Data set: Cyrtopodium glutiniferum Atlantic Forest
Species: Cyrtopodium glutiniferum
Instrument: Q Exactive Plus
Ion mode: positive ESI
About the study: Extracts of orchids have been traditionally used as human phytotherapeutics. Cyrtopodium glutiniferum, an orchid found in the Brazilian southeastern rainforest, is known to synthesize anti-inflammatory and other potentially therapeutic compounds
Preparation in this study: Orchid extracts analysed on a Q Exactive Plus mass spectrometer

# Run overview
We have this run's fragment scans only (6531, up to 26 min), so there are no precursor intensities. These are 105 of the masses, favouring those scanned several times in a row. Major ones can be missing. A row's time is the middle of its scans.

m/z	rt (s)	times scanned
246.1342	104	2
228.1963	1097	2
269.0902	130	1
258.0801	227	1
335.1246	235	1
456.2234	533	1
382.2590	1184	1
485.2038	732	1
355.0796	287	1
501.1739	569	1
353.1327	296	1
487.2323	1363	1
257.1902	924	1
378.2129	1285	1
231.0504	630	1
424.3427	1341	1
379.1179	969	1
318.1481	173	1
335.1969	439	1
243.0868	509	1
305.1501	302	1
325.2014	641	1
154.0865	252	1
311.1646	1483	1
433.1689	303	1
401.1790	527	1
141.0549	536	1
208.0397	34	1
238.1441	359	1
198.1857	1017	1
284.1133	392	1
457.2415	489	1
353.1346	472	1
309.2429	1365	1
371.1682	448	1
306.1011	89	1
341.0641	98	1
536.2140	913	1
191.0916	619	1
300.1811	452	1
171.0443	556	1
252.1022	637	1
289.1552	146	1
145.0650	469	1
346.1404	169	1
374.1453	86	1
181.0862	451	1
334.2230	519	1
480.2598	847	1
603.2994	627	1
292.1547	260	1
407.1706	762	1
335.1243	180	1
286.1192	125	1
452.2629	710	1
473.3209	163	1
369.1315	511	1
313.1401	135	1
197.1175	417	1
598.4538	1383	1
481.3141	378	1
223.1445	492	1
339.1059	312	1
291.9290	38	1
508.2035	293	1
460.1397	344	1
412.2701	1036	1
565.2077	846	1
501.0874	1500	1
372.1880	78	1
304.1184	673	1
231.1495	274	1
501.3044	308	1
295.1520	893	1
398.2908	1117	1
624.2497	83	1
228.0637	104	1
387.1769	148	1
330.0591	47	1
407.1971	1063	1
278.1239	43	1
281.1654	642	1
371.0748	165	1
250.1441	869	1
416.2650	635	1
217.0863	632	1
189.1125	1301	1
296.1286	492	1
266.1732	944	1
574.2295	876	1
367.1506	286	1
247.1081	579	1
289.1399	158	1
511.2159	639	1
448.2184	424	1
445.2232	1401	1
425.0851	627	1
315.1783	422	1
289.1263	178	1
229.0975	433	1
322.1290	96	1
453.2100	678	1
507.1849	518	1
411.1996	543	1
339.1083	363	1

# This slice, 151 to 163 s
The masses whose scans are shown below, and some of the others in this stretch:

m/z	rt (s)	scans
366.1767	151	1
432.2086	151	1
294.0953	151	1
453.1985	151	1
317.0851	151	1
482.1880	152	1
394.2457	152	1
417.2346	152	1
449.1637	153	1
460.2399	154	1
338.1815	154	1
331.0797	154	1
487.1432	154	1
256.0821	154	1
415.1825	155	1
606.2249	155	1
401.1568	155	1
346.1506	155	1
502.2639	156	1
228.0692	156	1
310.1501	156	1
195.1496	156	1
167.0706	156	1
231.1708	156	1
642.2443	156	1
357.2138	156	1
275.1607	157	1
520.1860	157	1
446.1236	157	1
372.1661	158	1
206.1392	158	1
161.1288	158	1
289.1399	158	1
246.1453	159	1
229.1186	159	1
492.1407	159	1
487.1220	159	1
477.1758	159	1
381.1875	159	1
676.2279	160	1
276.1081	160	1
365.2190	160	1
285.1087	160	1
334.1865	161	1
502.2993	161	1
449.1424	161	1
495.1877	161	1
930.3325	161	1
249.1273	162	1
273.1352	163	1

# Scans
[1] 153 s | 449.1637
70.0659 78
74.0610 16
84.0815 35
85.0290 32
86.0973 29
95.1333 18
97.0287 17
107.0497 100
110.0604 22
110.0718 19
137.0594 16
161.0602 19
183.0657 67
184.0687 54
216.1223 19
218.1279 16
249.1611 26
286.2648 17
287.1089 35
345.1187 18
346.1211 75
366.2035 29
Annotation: By mass alone: 110.0718 C5H8N3+, 110.0604 C6H8NO+, 107.0497 C7H7O+, 97.0287 C5H5O2+, 86.0973 C5H12N+, 85.0290 C4H5O2+, 84.0815 C5H10N+, 70.0659 C4H8N+.

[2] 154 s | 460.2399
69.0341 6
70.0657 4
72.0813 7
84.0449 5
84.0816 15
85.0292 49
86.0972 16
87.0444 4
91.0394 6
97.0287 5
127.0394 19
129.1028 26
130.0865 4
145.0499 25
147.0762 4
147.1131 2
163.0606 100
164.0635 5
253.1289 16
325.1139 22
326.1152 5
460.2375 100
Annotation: By mass alone: 145.0499 C6H9O4+, 129.1028 C6H13N2O+, 127.0394 C6H7O3+, 91.0394 C3H7O3+, 86.0972 C5H12N+, 85.0292 C4H5O2+, 84.0816 C5H10N+, 72.0813 C4H10N+, 69.0341 C4H5O+.

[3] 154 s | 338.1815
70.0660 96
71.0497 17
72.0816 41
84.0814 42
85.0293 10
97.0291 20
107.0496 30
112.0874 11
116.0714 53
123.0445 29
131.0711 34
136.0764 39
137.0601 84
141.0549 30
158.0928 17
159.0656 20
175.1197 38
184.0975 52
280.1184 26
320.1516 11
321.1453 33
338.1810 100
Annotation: By mass alone: 158.0928 C6H12N3O2+, 136.0764 C8H10NO+, 131.0711 C6H11O3+, 123.0445 C7H7O2+, 116.0714 C5H10NO2+, 112.0874 C5H10N3+, 107.0496 C7H7O+, 97.0291 C5H5O2+, 85.0293 C4H5O2+, 84.0814 C5H10N+, 72.0816 C4H10N+, 71.0497 C4H7O+.

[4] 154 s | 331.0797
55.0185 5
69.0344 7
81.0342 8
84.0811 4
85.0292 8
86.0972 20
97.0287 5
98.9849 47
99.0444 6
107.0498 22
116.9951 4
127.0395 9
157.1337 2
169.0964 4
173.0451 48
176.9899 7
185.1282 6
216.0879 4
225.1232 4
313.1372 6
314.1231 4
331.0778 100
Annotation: By mass alone: 173.0451 C7H9O5+, 127.0395 C6H7O3+, 107.0498 C7H7O+, 99.0444 C5H7O2+, 97.0287 C5H5O2+, 86.0972 C5H12N+, 85.0292 C4H5O2+, 84.0811 C5H10N+, 81.0342 C5H5O+, 55.0185 C3H3O+.

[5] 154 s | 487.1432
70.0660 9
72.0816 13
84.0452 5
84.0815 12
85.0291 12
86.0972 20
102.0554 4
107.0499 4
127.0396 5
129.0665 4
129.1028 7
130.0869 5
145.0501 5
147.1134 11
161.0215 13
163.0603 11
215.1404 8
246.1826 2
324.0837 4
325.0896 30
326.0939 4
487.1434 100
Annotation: By mass alone: 147.1134 C6H15N2O2+, 145.0501 C6H9O4+, 130.0869 C6H12NO2+, 129.1028 C6H13N2O+, 129.0665 C5H9N2O2+, 127.0396 C6H7O3+, 107.0499 C7H7O+, 102.0554 C4H8NO2+, 86.0972 C5H12N+, 85.0291 C4H5O2+, 84.0815 C5H10N+, 84.0452 C4H6NO+, 72.0816 C4H10N+.

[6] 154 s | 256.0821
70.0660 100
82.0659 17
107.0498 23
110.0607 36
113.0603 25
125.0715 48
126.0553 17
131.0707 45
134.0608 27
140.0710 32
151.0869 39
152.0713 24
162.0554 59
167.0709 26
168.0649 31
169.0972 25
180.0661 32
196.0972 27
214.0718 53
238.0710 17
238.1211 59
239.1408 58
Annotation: Best ion formula, uncertain: C11H14NO6+. Confidence 0.77.
Annotated peaks:
  70.0660: C4H8N+
  82.0659: C5H8N+
  107.0498: C7H7O+
  110.0607: C6H8NO+
  113.0603: C6H9O2+
  126.0553: C6H8NO2+
  131.0707: C6H11O3+
  134.0608: C8H8NO+
  140.0710: C7H10NO2+
  152.0713: C8H10NO2+
  162.0554: C9H8NO2+ (C2H6O4 lost)
  167.0709: C9H11O3+ (C2H3NO3 lost)
  180.0661: C9H10NO3+ (C2H4O3 lost)
  214.0718: C9H12NO5+ (C2H2O lost)

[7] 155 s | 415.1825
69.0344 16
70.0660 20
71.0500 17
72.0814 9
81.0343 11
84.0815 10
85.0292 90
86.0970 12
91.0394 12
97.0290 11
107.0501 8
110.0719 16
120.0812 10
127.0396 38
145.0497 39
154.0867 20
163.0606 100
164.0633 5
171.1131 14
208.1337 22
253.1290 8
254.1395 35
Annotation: By mass alone: 154.0867 C8H12NO2+, 127.0396 C6H7O3+, 120.0812 C8H10N+, 110.0719 C5H8N3+, 107.0501 C7H7O+, 97.0290 C5H5O2+, 91.0394 C3H7O3+, 86.0970 C5H12N+, 85.0292 C4H5O2+, 84.0815 C5H10N+, 81.0343 C5H5O+, 72.0814 C4H10N+.

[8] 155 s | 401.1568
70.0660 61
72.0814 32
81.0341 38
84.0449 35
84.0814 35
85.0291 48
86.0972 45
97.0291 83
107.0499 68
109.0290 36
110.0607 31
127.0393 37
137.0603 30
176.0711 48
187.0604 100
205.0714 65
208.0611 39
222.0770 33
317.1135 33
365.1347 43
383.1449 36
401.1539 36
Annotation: By mass alone: 137.0603 C8H9O2+, 127.0393 C6H7O3+, 110.0607 C6H8NO+, 109.0290 C6H5O2+, 107.0499 C7H7O+, 97.0291 C5H5O2+, 86.0972 C5H12N+, 85.0291 C4H5O2+, 84.0814 C5H10N+, 84.0449 C4H6NO+, 81.0341 C5H5O+, 72.0814 C4H10N+.

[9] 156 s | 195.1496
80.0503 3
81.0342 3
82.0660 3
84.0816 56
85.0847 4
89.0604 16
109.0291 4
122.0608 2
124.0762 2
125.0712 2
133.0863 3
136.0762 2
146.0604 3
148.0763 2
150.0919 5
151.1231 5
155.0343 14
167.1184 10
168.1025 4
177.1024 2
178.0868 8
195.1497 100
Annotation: Best ion formula, uncertain: C11H19N2O+. Confidence 0.82.
Annotated peaks:
  80.0503: C5H6N+
  81.0342: C5H5O+
  82.0660: C5H8N+
  84.0816: C5H10N+
  136.0762: C8H10NO+ (C3H9N lost)
  150.0919: C9H12NO+ (C2H7N lost)
  151.1231: C9H15N2+ (C2H4O lost)
  167.1184: C9H15N2O+ (C2H4 lost)
  195.1497: precursor

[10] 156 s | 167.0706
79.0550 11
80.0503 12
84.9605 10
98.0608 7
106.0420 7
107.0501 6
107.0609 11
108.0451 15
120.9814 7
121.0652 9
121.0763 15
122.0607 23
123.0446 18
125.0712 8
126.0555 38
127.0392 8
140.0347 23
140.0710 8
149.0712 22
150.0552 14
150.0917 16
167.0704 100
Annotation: Neutral losses: CH2O2 to 121.0652, C2H4O2 to 107.0501. By mass alone: 127.0392 C6H7O3+, 126.0555 C6H8NO2+, 125.0712 C6H9N2O+, 123.0446 C7H7O2+, 122.0607 C7H8NO+, 121.0763 C7H9N2+, 121.0652 C8H9O+, 108.0451 C6H6NO+, 107.0609 C6H7N2+, 107.0501 C7H7O+, 98.0608 C5H8NO+, 79.0550 C6H7+.

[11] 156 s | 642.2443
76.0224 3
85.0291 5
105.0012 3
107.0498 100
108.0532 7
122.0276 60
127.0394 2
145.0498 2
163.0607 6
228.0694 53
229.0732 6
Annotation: By mass alone: 163.0607 C6H11O5+, 107.0498 C7H7O+.

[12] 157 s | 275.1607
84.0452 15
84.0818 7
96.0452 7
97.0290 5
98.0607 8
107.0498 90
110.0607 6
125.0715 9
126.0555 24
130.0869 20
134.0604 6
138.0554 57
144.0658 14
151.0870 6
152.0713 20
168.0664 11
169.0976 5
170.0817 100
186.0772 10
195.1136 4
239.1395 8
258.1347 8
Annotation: Best ion formula, uncertain: C12H23N2O5+. Confidence 0.86.
Annotated peaks:
  84.0452: C4H6NO+
  84.0818: C5H10N+
  96.0452: C5H6NO+
  97.0290: C5H5O2+
  98.0607: C5H8NO+
  107.0498: C7H7O+
  110.0607: C6H8NO+
  125.0715: C6H9N2O+
  126.0555: C6H8NO2+
  130.0869: C6H12NO2+
  134.0604: C8H8NO+
  138.0554: C7H8NO2+
  144.0658: C6H10NO3+
  151.0870: C8H11N2O+
  169.0976: C8H13N2O2+
  170.0817: C8H12NO3+
  186.0772: C8H12NO4+ (C4H11NO lost)
  195.1136: C10H15N2O2+
  239.1395: C12H19N2O3+ (2 H2O lost)
  258.1347: C12H20NO5+ (NH3 lost)

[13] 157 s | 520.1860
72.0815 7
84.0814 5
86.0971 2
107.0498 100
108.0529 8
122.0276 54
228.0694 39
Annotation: Best ion formula, uncertain: C22H34NO11S+. Confidence 0.50.
Annotated peaks:
  72.0815: C4H10N+
  84.0814: C5H10N+
  107.0498: C7H7O+
  122.0276: C3H8NO2S+
  228.0694: C10H14NO3S+

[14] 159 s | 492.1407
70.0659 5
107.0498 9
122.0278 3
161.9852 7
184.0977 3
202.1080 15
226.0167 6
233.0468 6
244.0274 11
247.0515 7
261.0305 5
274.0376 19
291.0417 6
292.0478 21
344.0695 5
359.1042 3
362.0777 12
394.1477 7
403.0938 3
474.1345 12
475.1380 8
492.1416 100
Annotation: By mass alone: 107.0498 C7H7O+, 70.0659 C4H8N+.

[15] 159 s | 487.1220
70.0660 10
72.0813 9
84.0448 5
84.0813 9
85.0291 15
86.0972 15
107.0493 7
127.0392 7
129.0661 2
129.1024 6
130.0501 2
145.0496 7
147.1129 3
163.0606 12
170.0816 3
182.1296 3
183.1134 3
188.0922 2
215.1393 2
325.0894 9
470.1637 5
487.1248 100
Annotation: By mass alone: 170.0816 C8H12NO3+, 163.0606 C6H11O5+, 130.0501 C5H8NO3+, 129.1024 C6H13N2O+, 129.0661 C5H9N2O2+, 127.0392 C6H7O3+, 107.0493 C7H7O+, 86.0972 C5H12N+, 85.0291 C4H5O2+, 84.0813 C5H10N+, 84.0448 C4H6NO+, 72.0813 C4H10N+.

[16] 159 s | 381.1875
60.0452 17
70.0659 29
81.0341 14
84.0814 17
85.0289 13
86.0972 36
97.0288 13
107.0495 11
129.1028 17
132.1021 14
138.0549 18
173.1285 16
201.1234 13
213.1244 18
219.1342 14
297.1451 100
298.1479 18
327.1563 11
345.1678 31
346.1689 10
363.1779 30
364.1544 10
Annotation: Likely formula C15H28N2O9 ([M+H]+, ion C15H29N2O9+). Confidence 0.81.
Annotated peaks:
  60.0452: C2H6NO+
  70.0659: C4H8N+
  81.0341: C5H5O+
  84.0814: C5H10N+
  85.0289: C4H5O2+
  86.0972: C5H12N+
  97.0288: C5H5O2+
  107.0495: C7H7O+
  129.1028: C6H13N2O+
  132.1021: C6H14NO2+
  138.0549: C7H8NO2+
  173.1285: C8H17N2O2+
  201.1234: C9H17N2O3+
  213.1244: C10H17N2O3+
  219.1342: C9H19N2O4+
  297.1451: C14H21N2O5+
  327.1563: C15H23N2O6+ (3 H2O lost)
  345.1678: C15H25N2O7+ (2 H2O lost)
  363.1779: C15H27N2O8+ (H2O lost)

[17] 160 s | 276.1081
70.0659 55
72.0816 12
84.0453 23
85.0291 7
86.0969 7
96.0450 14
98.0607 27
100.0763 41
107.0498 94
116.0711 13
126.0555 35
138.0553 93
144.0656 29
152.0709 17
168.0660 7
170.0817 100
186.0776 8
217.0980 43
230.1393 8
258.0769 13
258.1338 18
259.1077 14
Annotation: Best ion formula, uncertain: C11H18NO7+. Confidence 0.81.
Annotated peaks:
  70.0659: C4H8N+
  72.0816: C4H10N+
  84.0453: C4H6NO+
  85.0291: C4H5O2+
  86.0969: C5H12N+
  96.0450: C5H6NO+
  98.0607: C5H8NO+
  100.0763: C5H10NO+
  107.0498: C7H7O+
  116.0711: C5H10NO2+
  126.0555: C6H8NO2+
  138.0553: C7H8NO2+
  144.0656: C6H10NO3+
  152.0709: C8H10NO2+
  168.0660: C8H10NO3+
  170.0817: C8H12NO3+
  186.0776: C8H12NO4+ (C3H6O3 lost)
Structure candidates for C11H17NO7 [M+H]+, most likely first:
  0.10 C=CC(=O)N(C(C)=O)C1C(O)OC(CO)C(O)C1O
  0.06 CC(O)=NC1C2OCC(O2)C(O)C1OC(C)C(=O)O
  0.84 other

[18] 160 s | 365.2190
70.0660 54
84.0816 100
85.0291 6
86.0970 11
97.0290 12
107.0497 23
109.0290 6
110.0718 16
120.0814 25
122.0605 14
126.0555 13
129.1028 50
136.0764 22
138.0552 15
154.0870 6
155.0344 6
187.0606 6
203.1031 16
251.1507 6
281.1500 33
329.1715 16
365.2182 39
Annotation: Best ion formula, uncertain: C18H29N4O4+. The call may need more than this one scan. Confidence 0.63.
Annotated peaks:
  70.0660: C4H8N+
  84.0816: C5H10N+
  85.0291: C4H5O2+
  86.0970: C5H12N+
  97.0290: C5H5O2+
  107.0497: C7H7O+
  109.0290: C6H5O2+
  110.0718: C5H8N3+
  120.0814: C8H10N+
  122.0605: C7H8NO+
  126.0555: C6H8NO2+
  129.1028: C6H13N2O+
  136.0764: C8H10NO+
  138.0552: C7H8NO2+
  154.0870: C8H12NO2+
  155.0344: C7H7O4+
  203.1031: C8H15N2O4+
  251.1507: C12H19N4O2+
  281.1500: C14H21N2O4+ (C4H8N2 lost)
  365.2182: precursor

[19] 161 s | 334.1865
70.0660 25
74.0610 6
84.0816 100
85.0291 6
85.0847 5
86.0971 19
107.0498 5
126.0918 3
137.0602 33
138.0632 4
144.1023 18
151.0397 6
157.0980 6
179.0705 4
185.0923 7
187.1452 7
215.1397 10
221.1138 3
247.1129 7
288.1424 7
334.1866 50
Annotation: Best ion formula, uncertain: C15H28NO7+. The call may need more than this one scan. Confidence 0.57.
Annotated peaks:
  85.0291: C4H5O2+
  107.0498: C7H7O+
  137.0602: C8H9O2+
  151.0397: C8H7O3+
  334.1866: precursor

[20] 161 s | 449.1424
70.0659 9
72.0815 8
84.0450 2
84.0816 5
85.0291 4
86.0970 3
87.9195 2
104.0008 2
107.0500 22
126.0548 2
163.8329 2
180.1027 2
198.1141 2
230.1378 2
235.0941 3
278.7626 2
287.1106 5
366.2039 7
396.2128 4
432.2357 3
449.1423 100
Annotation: By mass alone: 107.0500 C7H7O+, 86.0970 C5H12N+, 85.0291 C4H5O2+, 84.0816 C5H10N+, 84.0450 C4H6NO+, 72.0815 C4H10N+, 70.0659 C4H8N+.

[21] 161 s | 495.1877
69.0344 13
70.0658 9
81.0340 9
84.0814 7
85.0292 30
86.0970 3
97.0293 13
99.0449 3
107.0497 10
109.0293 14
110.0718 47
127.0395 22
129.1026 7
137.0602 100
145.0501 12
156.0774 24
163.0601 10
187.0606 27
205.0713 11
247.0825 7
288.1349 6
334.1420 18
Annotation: Best ion formula, uncertain: C24H31O11+. Confidence 0.51.
Annotated peaks:
  69.0344: C4H5O+
  81.0340: C5H5O+
  85.0292: C4H5O2+
  97.0293: C5H5O2+
  107.0497: C7H7O+
  109.0293: C6H5O2+
  127.0395: C6H7O3+
  137.0602: C8H9O2+
  145.0501: C6H9O4+
  163.0601: C6H11O5+
  187.0606: C8H11O5+
  205.0713: C8H13O6+
  247.0825: C10H15O7+
  334.1420: C18H22O6+•

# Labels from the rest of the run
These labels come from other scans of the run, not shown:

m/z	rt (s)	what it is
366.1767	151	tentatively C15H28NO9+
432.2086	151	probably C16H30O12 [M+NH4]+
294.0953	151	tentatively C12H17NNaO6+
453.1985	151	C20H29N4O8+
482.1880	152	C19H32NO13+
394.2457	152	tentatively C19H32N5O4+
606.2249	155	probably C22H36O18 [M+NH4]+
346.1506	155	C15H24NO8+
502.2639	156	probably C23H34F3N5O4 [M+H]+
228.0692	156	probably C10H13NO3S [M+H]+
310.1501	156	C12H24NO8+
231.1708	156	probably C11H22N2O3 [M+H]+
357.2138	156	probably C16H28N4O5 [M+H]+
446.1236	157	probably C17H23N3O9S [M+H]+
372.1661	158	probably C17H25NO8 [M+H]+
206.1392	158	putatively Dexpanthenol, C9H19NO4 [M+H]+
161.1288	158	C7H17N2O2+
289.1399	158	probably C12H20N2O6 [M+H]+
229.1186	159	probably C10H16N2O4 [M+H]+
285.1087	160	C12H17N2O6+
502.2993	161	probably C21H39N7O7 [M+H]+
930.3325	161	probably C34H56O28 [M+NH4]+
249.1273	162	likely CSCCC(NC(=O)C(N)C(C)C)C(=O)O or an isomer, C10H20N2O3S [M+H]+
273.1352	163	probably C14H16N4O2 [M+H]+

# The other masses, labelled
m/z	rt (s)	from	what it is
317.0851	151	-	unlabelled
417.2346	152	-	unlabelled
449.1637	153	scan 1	unlabelled
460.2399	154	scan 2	unlabelled
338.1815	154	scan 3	unlabelled
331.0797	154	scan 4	unlabelled
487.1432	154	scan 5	unlabelled
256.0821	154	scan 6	tentatively C11H14NO6+
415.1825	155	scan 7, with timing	probably [M+H]+ of the molecule that gives 432.2086 (C16H30O12)
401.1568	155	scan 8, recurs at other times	unlabelled (perhaps background, or a peak's tail)
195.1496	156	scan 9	tentatively C11H19N2O+
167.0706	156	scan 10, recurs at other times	unlabelled (perhaps background, or a peak's tail)
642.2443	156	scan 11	unlabelled
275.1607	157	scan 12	tentatively C12H23N2O5+
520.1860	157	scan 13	tentatively C22H34NO11S+
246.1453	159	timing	probably [M+NH4]+ of the molecule that gives 229.1186 (C10H16N2O4)
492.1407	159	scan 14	unlabelled
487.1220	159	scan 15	unlabelled
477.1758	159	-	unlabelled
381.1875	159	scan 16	probably C15H28N2O9 [M+H]+
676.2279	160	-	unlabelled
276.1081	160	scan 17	tentatively C11H18NO7+
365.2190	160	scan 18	tentatively C18H29N4O4+
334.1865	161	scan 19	tentatively C15H28NO7+
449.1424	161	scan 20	unlabelled
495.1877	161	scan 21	tentatively C24H31O11+

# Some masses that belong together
- At 151 s, 2 masses probably come from one molecule, C16H30O12: 432.2086 [M+NH4]+ and 415.1825 [M+H]+.
- At 159 s, 2 masses probably come from one molecule, C10H16N2O4: 229.1186 [M+H]+ and 246.1453 [M+NH4]+.